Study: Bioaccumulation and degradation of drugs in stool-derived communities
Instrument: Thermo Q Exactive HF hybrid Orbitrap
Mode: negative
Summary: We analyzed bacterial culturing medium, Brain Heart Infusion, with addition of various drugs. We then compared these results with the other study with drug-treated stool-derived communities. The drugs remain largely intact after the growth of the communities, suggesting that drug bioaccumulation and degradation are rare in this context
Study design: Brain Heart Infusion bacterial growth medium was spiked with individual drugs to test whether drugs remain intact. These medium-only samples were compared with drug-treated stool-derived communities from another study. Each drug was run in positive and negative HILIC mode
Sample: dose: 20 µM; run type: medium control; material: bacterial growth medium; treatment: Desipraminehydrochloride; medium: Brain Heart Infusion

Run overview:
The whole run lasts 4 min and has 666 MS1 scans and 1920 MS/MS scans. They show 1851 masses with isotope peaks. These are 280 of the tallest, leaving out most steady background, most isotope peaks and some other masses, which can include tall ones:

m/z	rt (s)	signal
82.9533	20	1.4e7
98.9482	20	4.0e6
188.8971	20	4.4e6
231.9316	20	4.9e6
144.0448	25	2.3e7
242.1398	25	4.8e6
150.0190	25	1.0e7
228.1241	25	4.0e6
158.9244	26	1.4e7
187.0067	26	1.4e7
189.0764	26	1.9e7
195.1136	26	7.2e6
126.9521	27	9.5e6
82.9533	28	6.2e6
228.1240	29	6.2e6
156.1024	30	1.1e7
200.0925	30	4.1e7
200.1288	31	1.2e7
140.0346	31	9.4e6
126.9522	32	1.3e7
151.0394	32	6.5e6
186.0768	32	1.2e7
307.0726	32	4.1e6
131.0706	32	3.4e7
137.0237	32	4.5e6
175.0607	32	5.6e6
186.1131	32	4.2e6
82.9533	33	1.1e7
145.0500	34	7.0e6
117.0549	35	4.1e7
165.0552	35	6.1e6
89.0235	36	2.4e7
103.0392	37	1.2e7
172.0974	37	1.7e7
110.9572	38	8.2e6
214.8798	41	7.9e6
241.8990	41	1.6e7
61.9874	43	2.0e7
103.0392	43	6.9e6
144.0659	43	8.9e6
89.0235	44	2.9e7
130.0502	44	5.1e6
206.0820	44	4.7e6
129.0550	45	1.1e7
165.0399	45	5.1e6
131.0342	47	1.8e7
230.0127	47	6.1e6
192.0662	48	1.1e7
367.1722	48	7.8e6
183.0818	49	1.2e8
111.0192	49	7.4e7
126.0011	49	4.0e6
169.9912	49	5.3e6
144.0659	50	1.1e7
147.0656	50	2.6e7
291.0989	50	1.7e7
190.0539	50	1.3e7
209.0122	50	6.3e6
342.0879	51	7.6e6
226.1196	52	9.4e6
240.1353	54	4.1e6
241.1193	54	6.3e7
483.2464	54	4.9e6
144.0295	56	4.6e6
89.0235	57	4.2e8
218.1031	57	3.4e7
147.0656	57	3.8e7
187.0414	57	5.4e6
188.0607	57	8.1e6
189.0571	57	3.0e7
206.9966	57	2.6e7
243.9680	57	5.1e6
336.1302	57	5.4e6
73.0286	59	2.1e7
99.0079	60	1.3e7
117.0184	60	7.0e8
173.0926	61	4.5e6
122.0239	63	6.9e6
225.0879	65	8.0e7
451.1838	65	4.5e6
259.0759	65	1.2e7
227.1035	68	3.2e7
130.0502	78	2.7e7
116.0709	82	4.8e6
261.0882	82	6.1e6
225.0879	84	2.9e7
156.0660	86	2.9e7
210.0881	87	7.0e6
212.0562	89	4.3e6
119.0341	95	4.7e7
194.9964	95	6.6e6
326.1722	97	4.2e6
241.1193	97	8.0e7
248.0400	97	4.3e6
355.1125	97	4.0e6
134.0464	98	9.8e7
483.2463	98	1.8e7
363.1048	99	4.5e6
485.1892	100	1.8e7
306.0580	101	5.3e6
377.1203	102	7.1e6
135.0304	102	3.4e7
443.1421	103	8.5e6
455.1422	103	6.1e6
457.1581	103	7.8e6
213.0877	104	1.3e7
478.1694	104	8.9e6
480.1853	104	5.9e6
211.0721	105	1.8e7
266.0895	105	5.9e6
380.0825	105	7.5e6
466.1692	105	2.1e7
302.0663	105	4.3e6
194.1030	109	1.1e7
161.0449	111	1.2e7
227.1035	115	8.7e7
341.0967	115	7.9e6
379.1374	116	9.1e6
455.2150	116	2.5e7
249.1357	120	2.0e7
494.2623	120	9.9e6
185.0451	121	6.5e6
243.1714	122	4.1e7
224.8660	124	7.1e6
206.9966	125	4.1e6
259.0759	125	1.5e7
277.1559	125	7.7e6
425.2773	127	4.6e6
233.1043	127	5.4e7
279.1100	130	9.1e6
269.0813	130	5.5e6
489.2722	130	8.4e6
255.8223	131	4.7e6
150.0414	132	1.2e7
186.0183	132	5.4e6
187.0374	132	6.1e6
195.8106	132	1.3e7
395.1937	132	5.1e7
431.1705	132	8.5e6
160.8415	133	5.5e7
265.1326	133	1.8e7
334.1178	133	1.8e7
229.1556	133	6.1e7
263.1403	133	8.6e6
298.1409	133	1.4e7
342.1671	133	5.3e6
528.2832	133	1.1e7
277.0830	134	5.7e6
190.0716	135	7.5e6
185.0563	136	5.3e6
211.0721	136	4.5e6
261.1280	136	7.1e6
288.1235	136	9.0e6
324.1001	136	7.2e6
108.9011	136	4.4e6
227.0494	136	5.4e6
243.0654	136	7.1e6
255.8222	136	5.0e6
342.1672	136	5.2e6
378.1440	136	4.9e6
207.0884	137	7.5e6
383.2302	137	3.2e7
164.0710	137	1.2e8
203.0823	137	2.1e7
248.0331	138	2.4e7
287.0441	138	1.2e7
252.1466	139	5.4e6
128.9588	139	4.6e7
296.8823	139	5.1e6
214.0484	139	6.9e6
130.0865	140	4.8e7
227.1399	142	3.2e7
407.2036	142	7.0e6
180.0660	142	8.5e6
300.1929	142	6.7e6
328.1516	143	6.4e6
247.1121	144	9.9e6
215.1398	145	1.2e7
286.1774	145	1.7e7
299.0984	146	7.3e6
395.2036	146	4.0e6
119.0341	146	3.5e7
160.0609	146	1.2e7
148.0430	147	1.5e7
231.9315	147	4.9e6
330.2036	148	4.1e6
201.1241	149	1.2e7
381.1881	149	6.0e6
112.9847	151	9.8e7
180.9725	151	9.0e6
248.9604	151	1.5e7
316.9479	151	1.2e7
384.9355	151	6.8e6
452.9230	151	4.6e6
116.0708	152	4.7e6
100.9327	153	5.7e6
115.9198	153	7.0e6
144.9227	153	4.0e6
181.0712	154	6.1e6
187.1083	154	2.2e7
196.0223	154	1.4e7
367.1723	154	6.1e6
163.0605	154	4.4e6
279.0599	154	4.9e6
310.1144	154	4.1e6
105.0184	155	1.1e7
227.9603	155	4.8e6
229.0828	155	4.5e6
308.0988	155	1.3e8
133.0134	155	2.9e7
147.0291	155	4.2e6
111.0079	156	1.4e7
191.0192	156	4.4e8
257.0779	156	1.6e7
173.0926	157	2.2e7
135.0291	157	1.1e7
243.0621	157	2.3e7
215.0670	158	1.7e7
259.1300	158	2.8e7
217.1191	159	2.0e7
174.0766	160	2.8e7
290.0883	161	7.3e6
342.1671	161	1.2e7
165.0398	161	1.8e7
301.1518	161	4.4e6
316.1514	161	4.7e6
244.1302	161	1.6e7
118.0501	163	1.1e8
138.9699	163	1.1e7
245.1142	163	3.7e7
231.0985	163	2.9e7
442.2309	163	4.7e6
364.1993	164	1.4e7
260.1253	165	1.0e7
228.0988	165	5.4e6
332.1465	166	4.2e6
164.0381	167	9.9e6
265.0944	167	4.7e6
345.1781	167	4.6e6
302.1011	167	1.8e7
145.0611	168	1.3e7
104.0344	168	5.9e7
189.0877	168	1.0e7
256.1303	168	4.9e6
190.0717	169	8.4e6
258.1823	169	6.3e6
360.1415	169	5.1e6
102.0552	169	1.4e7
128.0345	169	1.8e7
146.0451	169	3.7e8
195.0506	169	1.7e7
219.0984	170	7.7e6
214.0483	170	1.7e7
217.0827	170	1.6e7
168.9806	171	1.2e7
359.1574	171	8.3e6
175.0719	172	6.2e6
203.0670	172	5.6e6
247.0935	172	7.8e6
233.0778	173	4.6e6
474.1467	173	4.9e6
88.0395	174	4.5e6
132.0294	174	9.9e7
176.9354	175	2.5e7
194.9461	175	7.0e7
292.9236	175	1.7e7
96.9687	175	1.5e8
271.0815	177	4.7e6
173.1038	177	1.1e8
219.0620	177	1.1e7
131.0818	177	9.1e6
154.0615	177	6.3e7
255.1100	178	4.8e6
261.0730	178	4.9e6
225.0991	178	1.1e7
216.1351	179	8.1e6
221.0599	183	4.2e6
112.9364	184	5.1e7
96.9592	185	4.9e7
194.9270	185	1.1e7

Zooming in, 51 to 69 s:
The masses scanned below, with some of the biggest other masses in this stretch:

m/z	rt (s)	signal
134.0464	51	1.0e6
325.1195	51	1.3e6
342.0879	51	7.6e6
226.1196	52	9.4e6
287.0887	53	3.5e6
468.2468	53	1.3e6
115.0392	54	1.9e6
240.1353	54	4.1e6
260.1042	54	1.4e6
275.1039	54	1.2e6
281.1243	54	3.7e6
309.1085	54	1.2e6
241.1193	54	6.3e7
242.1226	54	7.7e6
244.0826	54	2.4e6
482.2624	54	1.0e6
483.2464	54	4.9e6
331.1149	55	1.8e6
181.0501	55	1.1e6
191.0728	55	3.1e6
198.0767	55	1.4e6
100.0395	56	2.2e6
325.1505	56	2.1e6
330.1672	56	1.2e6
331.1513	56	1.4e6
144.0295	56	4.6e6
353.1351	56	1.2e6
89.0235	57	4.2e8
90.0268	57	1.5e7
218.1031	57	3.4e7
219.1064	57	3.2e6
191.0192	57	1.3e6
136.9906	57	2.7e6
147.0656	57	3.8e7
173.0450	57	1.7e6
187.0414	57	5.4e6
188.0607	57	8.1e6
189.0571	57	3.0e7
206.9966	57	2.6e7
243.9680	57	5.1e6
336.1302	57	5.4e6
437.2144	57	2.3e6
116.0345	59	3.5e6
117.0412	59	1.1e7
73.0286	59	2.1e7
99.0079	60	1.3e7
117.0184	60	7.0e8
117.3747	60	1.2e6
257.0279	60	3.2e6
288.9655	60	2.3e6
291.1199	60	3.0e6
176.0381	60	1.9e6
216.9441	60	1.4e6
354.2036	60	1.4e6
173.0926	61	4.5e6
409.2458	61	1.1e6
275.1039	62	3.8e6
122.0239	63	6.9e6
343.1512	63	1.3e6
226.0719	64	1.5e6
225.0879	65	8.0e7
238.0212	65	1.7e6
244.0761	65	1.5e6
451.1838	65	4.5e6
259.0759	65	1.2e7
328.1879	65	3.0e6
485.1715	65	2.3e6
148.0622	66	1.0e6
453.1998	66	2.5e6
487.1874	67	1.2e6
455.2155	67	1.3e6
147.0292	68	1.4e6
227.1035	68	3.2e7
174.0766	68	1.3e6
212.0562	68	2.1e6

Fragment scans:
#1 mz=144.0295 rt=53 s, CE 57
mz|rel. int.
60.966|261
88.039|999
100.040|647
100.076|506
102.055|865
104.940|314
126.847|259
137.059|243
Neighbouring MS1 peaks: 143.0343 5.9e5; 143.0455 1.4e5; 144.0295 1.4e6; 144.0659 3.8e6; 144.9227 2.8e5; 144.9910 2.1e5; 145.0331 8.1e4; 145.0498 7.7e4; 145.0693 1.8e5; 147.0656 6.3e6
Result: Tentative composition C5H6NO4-. The spectrum may be mixed.

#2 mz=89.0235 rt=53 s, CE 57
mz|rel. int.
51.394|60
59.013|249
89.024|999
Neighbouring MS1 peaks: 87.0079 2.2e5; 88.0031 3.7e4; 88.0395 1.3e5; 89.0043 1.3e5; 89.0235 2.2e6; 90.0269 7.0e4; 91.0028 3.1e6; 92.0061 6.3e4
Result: Ion C3H5O3-, likely [M-H]- of C3H6O3; structure open. A better scan would help confirm this. (p = 0.74).
Possible structures for C3H6O3 [M-H]- (probability): 5% 3-hydroxypropionic acid, O=C(O)CCO | 3% Methoxyacetic acid, COCC(=O)O | 3% 3-(hydroxymethyl)oxiran-2-ol, OCC1OC1O | 89% none of these
Peaks: 59.013: C2H3O2- (loss of CH2O) | 89.024: C3H5O3- precursor

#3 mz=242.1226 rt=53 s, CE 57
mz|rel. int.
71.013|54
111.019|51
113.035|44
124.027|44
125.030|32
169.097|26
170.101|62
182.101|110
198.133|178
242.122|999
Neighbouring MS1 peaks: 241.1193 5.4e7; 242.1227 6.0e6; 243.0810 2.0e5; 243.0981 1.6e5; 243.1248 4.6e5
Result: Composition C11H17N2O4-; not identified further. The selected precursor is its M+1 isotope peak.

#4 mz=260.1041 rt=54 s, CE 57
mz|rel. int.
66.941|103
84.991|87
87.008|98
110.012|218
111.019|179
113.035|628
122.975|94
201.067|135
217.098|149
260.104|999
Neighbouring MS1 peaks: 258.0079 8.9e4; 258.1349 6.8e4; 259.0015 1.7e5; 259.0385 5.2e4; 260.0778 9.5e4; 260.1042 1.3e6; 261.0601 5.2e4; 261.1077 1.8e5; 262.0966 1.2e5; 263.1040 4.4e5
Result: Tentative composition C13H14N3O3-. (p = 0.65).
Possible structures for C13H15N3O3 [M-H]- (probability): 12% 2-[(2S,5S)-5-benzyl-3,6-dioxopiperazin-2-yl]acetamide, NC(=O)CC1NC(=O)C(Cc2ccccc2)NC1=O (in silico) | 4% 2-(3,5-dioxopiperazin-1-yl)-3-phenylpropanamide, NC(=O)C(Cc1ccccc1)N1CC(=O)NC(=O)C1 | 84% none of these
Peaks: 84.991: C3HO3- | 87.008: C3H3O3- | 111.019: C4H3N2O2- | 113.035: C4H5N2O2- | 201.067: C11H9N2O2- (loss of C2H5NO) | 217.098: C12H13N2O2- (loss of HNCO) | 260.104: C13H14N3O3- precursor

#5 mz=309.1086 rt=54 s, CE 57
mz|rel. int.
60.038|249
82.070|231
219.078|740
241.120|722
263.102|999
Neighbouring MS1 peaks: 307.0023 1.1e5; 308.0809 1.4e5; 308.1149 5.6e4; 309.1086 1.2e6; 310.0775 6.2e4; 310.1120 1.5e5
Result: Tentative composition C14H17N2O6-. (p = 0.60).
Peaks: 219.078: C11H11N2O3- (loss of C3H6O3) | 263.102: C13H15N2O4- (loss of CH2O2)

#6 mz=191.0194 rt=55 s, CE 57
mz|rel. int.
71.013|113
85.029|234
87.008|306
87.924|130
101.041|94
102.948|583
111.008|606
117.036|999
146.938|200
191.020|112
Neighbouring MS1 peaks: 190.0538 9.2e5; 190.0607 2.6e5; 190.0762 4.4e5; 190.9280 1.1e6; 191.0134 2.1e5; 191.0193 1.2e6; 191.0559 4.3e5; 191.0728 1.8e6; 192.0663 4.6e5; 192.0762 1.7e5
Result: [M-H]- of C6H8O7, probably Citric acid, O=C(O)CC(O)(CC(=O)O)C(=O)O. The spectrum may be mixed.

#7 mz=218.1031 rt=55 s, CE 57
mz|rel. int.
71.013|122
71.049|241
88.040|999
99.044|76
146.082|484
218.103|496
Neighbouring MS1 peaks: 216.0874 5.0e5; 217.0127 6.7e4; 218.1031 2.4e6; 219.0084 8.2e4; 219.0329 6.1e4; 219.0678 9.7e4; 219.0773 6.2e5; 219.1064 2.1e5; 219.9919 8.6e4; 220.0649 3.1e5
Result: Putatively pantothenic acid (C9H17NO5, [M-H]-): C(O)(C(=O)NCCC(=O)O)C(C)(C)CO A positional isomer or stereoisomer could give the same spectrum.
Peaks: 71.013: C3H3O2- | 71.049: C4H7O- | 88.040: C3H6NO2- | 99.044: C5H7O2- | 146.082: C6H12NO3- (loss of C3H4O2) | 218.103: C9H16NO5- precursor

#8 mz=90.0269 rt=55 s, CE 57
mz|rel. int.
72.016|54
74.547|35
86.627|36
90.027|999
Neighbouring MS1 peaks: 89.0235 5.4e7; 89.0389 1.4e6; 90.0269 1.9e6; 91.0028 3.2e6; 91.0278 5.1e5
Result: Tentative composition C3H5O3-. The selected precursor is its M+1 isotope peak.

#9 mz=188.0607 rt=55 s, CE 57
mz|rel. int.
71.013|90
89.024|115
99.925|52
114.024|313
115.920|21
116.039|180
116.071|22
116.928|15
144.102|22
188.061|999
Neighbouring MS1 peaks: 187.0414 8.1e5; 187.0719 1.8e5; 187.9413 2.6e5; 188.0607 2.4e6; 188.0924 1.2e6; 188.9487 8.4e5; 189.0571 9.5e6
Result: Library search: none. No formula scored well.

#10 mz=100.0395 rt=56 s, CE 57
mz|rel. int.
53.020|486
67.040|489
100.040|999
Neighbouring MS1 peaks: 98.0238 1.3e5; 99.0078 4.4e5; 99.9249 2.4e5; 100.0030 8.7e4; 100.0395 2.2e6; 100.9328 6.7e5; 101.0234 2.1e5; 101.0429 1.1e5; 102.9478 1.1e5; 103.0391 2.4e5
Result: Composition C4H6NO2-; not identified further. May be an in-source fragment.

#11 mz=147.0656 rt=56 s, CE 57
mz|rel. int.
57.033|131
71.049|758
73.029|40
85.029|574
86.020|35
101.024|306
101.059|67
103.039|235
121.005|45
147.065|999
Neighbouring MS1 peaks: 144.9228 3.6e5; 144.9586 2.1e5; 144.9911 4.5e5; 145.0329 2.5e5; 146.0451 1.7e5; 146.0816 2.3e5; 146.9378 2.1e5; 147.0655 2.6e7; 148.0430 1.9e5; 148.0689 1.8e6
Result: Composition C6H11O4-; not identified further. (p = 1.00).
Peaks: 57.033: C3H5O- (loss of C3H6O3) | 71.049: C4H7O- (loss of C2H4O3) | 73.029: C3H5O2- (loss of C3H6O2) | 85.029: C4H5O2- (loss of C2H6O2) | 101.024: C4H5O3- (loss of C2H6O) | 101.059: C5H9O2- (loss of CH2O2) | 103.039: C4H7O3- (loss of C2H4O) | 147.065: C6H11O4- precursor

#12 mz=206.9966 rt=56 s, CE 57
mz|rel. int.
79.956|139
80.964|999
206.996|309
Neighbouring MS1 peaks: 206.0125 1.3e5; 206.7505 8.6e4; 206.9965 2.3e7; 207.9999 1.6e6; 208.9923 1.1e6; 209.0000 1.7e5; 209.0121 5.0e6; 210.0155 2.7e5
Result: Ion C6H7O6S-, likely [M-H]- of C6H8O6S; structure open. (p = 0.99).
Possible structures for C6H8O6S [M-H]- (probability): 31% hydroxy-[5-(hydroxymethyl)furan-2-yl]methanesulfonic acid, O=S(=O)(O)C(O)c1ccc(CO)o1 | 5% 2-(2,5-dioxooxolan-3-yl)ethanesulfonic acid, O=C1CC(CCS(=O)(=O)O)C(=O)O1 | 5% (4-methyl-2,5-dioxooxolan-3-yl)methanesulfonic acid, CC1C(=O)OC(=O)C1CS(=O)(=O)O | 3% 4.5-Dimethyl-3-hydroxy-2,5-dihydrofuran-2-one sulfate, CC1=C(OS(=O)(=O)O)C(=O)OC1C | 56% none of these
Peaks: 80.964: HO3S- | 206.996: C6H7O6S- precursor

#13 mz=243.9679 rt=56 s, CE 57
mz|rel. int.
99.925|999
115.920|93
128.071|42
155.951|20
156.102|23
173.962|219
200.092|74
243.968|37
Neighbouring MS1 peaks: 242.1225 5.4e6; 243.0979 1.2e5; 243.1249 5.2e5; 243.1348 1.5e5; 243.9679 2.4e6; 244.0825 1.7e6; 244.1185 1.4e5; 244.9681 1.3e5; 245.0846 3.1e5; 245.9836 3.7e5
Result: Likely inorganic or metal-containing ion. (p = 0.80)

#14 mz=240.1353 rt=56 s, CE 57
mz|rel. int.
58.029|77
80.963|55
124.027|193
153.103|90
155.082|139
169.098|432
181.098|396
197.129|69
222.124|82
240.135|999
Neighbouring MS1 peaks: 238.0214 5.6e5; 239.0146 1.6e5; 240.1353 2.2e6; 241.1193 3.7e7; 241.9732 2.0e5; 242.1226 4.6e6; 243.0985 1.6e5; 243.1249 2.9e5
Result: Tentatively CC(C)CC1NC(=O)C(CCC(N)=O)NC1=O or a related isomer (C11H19N3O3, [M-H]-). (p = 0.52).
Peaks: 58.029: C2H4NO- | 153.103: C8H13N2O- (loss of C3H5NO2) | 155.082: C7H11N2O2- (loss of C4H7NO) | 169.098: C8H13N2O2- (loss of C3H5NO) | 181.098: C9H13N2O2- (loss of C2H5NO) | 197.129: C10H17N2O2- (loss of HNCO) | 222.124: C11H16N3O2- (loss of H2O) | 240.135: C11H18N3O3- precursor

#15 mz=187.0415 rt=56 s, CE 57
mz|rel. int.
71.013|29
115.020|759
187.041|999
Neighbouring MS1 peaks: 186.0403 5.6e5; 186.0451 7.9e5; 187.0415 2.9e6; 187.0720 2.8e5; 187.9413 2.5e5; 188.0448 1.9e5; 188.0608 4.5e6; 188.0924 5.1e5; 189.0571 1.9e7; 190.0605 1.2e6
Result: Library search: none. Tentative formulas, best first: C8H11O3S- 0.65. If right, neutral C8H12O3S, [M-H]-.

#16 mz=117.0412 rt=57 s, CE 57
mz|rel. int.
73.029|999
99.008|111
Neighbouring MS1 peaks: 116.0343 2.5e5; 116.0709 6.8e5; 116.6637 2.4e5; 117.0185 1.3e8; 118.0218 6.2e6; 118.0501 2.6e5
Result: Tentative composition C2H5N4O2-. A better scan would help confirm this. (p = 0.75) The spectrum may be mixed.
Possible structures for C2H6N4O2 [M-H]- (probability): 18% Biurea, NC(=O)NNC(N)=O | 82% none of these

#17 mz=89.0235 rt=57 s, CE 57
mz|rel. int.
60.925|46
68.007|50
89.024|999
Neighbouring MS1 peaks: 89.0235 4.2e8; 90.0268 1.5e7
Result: Composition C3H5O3-; not identified further. A better scan would help confirm this.

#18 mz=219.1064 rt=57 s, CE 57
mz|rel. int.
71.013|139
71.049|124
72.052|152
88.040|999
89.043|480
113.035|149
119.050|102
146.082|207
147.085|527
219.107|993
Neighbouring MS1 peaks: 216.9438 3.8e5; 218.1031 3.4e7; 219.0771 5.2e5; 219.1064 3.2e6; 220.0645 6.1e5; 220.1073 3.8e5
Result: pantothenic acid, CC(C)(CO)C(O)C(=O)NCCC(=O)O; C9H17NO5, [M-H]-. No standard was run. The selected precursor is its M+1 isotope peak. (p = 0.90)

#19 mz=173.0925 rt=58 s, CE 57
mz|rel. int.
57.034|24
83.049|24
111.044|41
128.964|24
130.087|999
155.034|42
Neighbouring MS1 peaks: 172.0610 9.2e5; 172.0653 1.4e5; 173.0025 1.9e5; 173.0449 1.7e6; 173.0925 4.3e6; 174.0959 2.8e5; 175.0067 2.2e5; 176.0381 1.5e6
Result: Ion C7H13N2O3-, likely [M-H]- of C7H14N2O3; structure open. (p = 0.99). Class: Carboxylic acids and derivatives.
Possible structures for C7H14N2O3 [M-H]- (probability): 19% CC(C)CC(NC(N)=O)C(=O)O | 15% 2-(carbamoylamino)-3-methylpentanoic acid, CCC(C)C(NC(N)=O)C(=O)O | 66% none of these
Peaks: 111.044: C6H7O2- (loss of CH6N2O) | 130.087: C6H12NO2- (loss of HNCO)

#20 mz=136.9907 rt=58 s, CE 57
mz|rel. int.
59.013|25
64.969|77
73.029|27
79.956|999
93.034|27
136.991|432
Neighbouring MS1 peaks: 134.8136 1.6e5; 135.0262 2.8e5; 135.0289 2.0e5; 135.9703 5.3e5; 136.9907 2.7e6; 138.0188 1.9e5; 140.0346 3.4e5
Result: Ion C3H5O4S-, likely [M-H]- of C3H6O4S; structure open. (p = 0.99).
Possible structures for C3H6O4S [M-H]- (probability): 12% 2-oxopropane-1-sulfonic acid, CC(=O)CS(=O)(=O)O | 4% oxiran-2-ylmethanesulfonic acid, O=S(=O)(O)CC1CO1 | 84% none of these
Peaks: 64.969: HO2S- (loss of C3H4O2) | 136.991: C3H5O4S- precursor

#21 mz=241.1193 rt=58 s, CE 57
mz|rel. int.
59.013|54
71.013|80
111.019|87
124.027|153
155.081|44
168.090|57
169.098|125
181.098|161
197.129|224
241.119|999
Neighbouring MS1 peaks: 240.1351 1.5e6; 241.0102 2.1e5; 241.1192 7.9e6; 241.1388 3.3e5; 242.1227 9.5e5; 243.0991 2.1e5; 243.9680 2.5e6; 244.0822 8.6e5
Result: Composition C11H17N2O4-; not identified further. (p = 1.00).
Peaks: 59.013: C2H3O2- | 71.013: C3H3O2- | 111.019: C4H3N2O2- | 155.081: C7H11N2O2- (loss of C4H6O2) | 169.098: C8H13N2O2- (loss of C3H4O2) | 181.098: C9H13N2O2- (loss of C2H4O2) | 197.129: C10H17N2O2- (loss of CO2) | 241.119: C11H17N2O4- precursor

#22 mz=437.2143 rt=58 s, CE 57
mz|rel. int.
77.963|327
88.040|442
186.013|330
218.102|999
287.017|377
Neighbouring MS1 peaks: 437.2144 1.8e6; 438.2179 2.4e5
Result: Appears at about the same time as scan 7, and together they fit one molecule, C9H17NO5, as [M-H]- there and [2M-H]- here. The ion is then C18H33N2O10-.
Peaks: 88.040: C3H6NO2- | 218.102: C9H16NO5-

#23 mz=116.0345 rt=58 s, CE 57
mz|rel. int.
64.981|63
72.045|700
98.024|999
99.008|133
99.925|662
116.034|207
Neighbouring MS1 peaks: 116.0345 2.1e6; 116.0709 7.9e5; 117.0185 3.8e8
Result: [M-H]- of C4H7NO3; best candidate, uncertain: Succinamic acid, NC(=O)CCC(=O)O. (p = 0.51). Class: Fatty Acyls.
Possible structures for C4H7NO3 [M-H]- (probability): 51% Succinamic acid, NC(=O)CCC(=O)O | 6% 3-hydroxyoxazinan-6-one, O=C1CCC(O)NO1 | 43% none of these
Peaks: 72.045: C3H6NO- (loss of CO2) | 98.024: C4H4NO2- (loss of H2O) | 99.008: C4H3O3- (loss of NH3) | 116.034: C4H6NO3- precursor

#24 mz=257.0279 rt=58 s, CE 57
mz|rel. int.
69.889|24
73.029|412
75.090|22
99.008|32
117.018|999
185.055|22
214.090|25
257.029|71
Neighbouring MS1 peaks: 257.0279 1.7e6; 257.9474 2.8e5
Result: Tentative composition C10H9O8-. A better scan would help confirm this. (p = 0.69).
Peaks: 73.029: C3H5O2- | 117.018: C4H5O4- | 257.029: C10H9O8- precursor

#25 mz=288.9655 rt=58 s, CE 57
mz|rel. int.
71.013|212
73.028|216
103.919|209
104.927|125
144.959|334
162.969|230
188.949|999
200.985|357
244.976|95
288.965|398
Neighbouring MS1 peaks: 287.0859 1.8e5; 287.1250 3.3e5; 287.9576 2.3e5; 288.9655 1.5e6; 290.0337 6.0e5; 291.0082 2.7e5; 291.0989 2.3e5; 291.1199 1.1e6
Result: Likely inorganic or metal-containing ion. (p = 0.80)

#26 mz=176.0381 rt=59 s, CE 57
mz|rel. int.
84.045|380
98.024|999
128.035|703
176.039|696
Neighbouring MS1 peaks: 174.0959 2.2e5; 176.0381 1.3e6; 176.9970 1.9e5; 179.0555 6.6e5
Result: [M-H]- of C6H11NO3S, probably N-formyl-l-methionine, CSCCC(NC=O)C(=O)O. (p = 0.74).
Possible structures for C6H11NO3S [M-H]- (probability): 74% N-formyl-l-methionine, CSCCC(NC=O)C(=O)O | 26% none of these
Peaks: 84.045: C4H6NO- (loss of C2H4O2S) | 98.024: C4H4NO2- (loss of C2H6OS) | 128.035: C5H6NO3- (loss of CH4S) | 176.039: C6H10NO3S- precursor

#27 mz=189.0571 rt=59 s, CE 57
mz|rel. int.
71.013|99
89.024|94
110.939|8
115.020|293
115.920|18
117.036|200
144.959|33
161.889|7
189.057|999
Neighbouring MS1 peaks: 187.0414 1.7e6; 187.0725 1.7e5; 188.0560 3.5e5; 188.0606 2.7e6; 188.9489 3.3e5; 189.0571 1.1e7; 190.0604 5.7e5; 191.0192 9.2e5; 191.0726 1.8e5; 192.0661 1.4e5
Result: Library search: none. Tentative formulas, best first: C8H13O3S- 0.57. If right, neutral C8H14O3S, [M-H]-. Under C8H13O3S-: assigned product ions: 117.036 C5H9OS-, 115.020 C5H7OS-, 89.024 C3H5O3-, 71.013 C3H3O2-.

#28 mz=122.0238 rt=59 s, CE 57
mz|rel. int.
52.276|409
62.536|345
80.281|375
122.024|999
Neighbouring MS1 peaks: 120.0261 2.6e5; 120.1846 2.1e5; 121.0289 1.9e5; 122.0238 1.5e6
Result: Tentative composition C6H4NO2-. A better scan would help confirm this. Much of the strong signal is not assigned to this ion.

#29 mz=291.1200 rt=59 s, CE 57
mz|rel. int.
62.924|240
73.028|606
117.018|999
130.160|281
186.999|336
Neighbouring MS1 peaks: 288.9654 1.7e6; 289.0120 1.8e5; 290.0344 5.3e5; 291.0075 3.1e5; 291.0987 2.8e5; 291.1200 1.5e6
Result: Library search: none. No formula scored well.

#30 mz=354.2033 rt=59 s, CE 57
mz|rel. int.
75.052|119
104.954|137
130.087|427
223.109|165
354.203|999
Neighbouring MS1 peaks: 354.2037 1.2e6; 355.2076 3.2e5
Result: Tentative composition C17H28N3O5-. (p = 0.73).
Peaks: 130.087: C6H12NO2- | 223.109: C11H15N2O3- | 354.203: C17H28N3O5- precursor

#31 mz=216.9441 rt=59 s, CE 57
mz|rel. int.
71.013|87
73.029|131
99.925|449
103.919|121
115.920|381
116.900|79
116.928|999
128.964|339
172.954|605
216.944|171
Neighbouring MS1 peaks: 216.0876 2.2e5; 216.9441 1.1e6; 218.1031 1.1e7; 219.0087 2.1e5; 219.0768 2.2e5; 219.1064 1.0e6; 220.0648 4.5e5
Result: Likely inorganic or metal-containing ion. (p = 0.80)

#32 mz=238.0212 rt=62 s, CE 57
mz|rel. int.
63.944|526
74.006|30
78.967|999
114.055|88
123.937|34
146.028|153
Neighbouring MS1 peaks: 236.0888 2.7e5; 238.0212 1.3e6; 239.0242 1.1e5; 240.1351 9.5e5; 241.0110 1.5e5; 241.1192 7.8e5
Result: Ion C7H12NO4S2-, likely [M-H]- of C7H13NO4S2; structure open. (p = 0.98). Class: Carboxylic acids and derivatives.
Possible structures for C7H13NO4S2 [M-H]- (probability): 8% CSSCC(NC(=O)C(C)O)C(=O)O (in silico) | 7% CSSCC(NC(C)C(=O)O)C(=O)O (in silico) | 85% none of these
Peaks: 78.967: CH3S2- | 114.055: C5H8NO2- | 146.028: C5H8NO2S- (loss of C2H4O2S)

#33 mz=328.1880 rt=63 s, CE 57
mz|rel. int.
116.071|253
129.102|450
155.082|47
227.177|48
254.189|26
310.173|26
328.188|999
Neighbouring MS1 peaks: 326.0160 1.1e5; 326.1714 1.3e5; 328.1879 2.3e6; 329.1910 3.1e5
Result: Composition C15H26N3O5-; not identified further. (p = 0.94).
Peaks: 116.071: C5H10NO2- | 129.102: C6H13N2O- | 155.082: C7H11N2O2- | 227.177: C12H23N2O2- | 310.173: C15H24N3O4- (loss of H2O) | 328.188: C15H26N3O5- precursor

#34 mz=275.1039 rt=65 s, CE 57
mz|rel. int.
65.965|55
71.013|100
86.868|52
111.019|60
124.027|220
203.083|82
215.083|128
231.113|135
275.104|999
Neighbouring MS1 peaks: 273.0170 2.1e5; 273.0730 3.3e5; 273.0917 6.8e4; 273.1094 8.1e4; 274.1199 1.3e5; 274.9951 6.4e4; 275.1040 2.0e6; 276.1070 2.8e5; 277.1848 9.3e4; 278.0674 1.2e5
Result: Composition C14H15N2O4-; not identified further. (p = 0.98).
Peaks: 71.013: C3H3O2- | 111.019: C4H3N2O2- | 203.083: C11H11N2O2- (loss of C3H4O2) | 215.083: C12H11N2O2- (loss of C2H4O2) | 231.113: C13H15N2O2- (loss of CO2) | 275.104: C14H15N2O4- precursor

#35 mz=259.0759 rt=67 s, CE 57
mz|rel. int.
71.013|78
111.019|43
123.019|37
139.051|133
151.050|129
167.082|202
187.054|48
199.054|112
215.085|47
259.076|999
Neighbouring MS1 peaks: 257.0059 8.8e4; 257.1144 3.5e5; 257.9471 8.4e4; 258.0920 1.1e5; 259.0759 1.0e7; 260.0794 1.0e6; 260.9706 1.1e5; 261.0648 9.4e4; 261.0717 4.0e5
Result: Composition C10H15N2O4S-; not identified further. (p = 1.00).
Peaks: 71.013: C3H3O2- | 111.019: C4H3N2O2- | 123.019: C5H3N2O2- | 139.051: C6H7N2O2- | 151.050: C7H7N2O2- | 167.082: C8H11N2O2- (loss of C2H4O2S) | 187.054: C7H11N2O2S- (loss of C3H4O2) | 199.054: C8H11N2O2S- (loss of C2H4O2) | 215.085: C9H15N2O2S- (loss of CO2) | 259.076: C10H15N2O4S- precursor

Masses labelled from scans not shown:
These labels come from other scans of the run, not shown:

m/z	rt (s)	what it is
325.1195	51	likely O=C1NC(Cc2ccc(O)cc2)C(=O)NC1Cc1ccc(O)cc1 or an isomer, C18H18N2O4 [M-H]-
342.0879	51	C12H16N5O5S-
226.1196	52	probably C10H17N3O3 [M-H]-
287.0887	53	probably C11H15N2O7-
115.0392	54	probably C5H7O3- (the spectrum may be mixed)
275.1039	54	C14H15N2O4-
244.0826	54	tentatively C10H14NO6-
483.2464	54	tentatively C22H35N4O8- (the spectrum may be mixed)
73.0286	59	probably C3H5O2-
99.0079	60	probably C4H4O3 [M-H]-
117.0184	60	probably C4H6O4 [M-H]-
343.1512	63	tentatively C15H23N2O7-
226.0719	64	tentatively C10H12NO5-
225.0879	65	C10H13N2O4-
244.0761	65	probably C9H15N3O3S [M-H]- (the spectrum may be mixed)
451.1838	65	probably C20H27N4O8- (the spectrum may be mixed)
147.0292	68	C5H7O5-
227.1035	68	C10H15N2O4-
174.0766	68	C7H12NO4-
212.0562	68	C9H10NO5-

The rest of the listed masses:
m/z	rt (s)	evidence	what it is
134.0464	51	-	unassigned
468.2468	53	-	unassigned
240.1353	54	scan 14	tentatively CC(C)CC1NC(=O)C(CCC(N)=O)NC1=O or an isomer, C11H19N3O3 [M-H]-
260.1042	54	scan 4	tentatively C13H14N3O3-
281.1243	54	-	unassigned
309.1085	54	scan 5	tentatively C14H17N2O6-
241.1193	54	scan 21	C11H17N2O4-
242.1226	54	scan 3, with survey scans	probably an isotope peak of 241.1193
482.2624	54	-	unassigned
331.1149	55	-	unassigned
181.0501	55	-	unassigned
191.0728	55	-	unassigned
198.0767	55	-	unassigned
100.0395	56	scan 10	probably C4H6NO2-
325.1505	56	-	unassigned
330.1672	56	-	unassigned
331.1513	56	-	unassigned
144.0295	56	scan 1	tentatively C5H6NO4- (the spectrum may be mixed)
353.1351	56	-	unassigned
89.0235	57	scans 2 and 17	probably C3H6O3 [M-H]-
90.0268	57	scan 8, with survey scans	probably an isotope peak of 89.0235
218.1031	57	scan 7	putatively pantothenic acid, C9H17NO5 [M-H]-
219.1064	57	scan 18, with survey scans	probably an isotope peak of 218.1031
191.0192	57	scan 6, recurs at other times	likely Citric acid, C6H8O7 [M-H]- (the spectrum may be mixed) (perhaps background, or a peak's tail)
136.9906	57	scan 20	probably C3H6O4S [M-H]-
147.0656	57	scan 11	C6H11O4-
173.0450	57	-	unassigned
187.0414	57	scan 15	unassigned
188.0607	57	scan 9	unassigned
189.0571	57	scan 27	unassigned
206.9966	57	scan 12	probably C6H8O6S [M-H]-
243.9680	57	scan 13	probably an inorganic or metal-containing ion
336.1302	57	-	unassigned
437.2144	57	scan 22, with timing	probably [2M-H]- of the molecule that gives 218.1031 (putatively pantothenic acid)
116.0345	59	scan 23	tentatively Succinamic acid, C4H7NO3 [M-H]-
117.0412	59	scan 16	tentatively C2H5N4O2- (the spectrum may be mixed)
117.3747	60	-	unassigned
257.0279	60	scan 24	tentatively C10H9O8-
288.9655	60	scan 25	probably an inorganic or metal-containing ion
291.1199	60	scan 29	unassigned
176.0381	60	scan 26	likely N-formyl-l-methionine, C6H11NO3S [M-H]-
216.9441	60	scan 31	probably an inorganic or metal-containing ion
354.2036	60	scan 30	tentatively C17H28N3O5-
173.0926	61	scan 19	probably C7H14N2O3 [M-H]-
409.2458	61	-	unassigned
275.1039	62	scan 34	C14H15N2O4-
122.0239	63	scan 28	tentatively C6H4NO2- (the spectrum may be mixed)
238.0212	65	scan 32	probably C7H13NO4S2 [M-H]-
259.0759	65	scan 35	C10H15N2O4S-
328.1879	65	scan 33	C15H26N3O5-
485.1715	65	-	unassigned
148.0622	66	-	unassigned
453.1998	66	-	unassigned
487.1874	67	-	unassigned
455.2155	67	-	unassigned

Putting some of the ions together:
- At 57 s, 2 masses probably come from one molecule, putatively pantothenic acid (C9H17NO5): 218.1031 [M-H]- and 437.2144 [2M-H]-.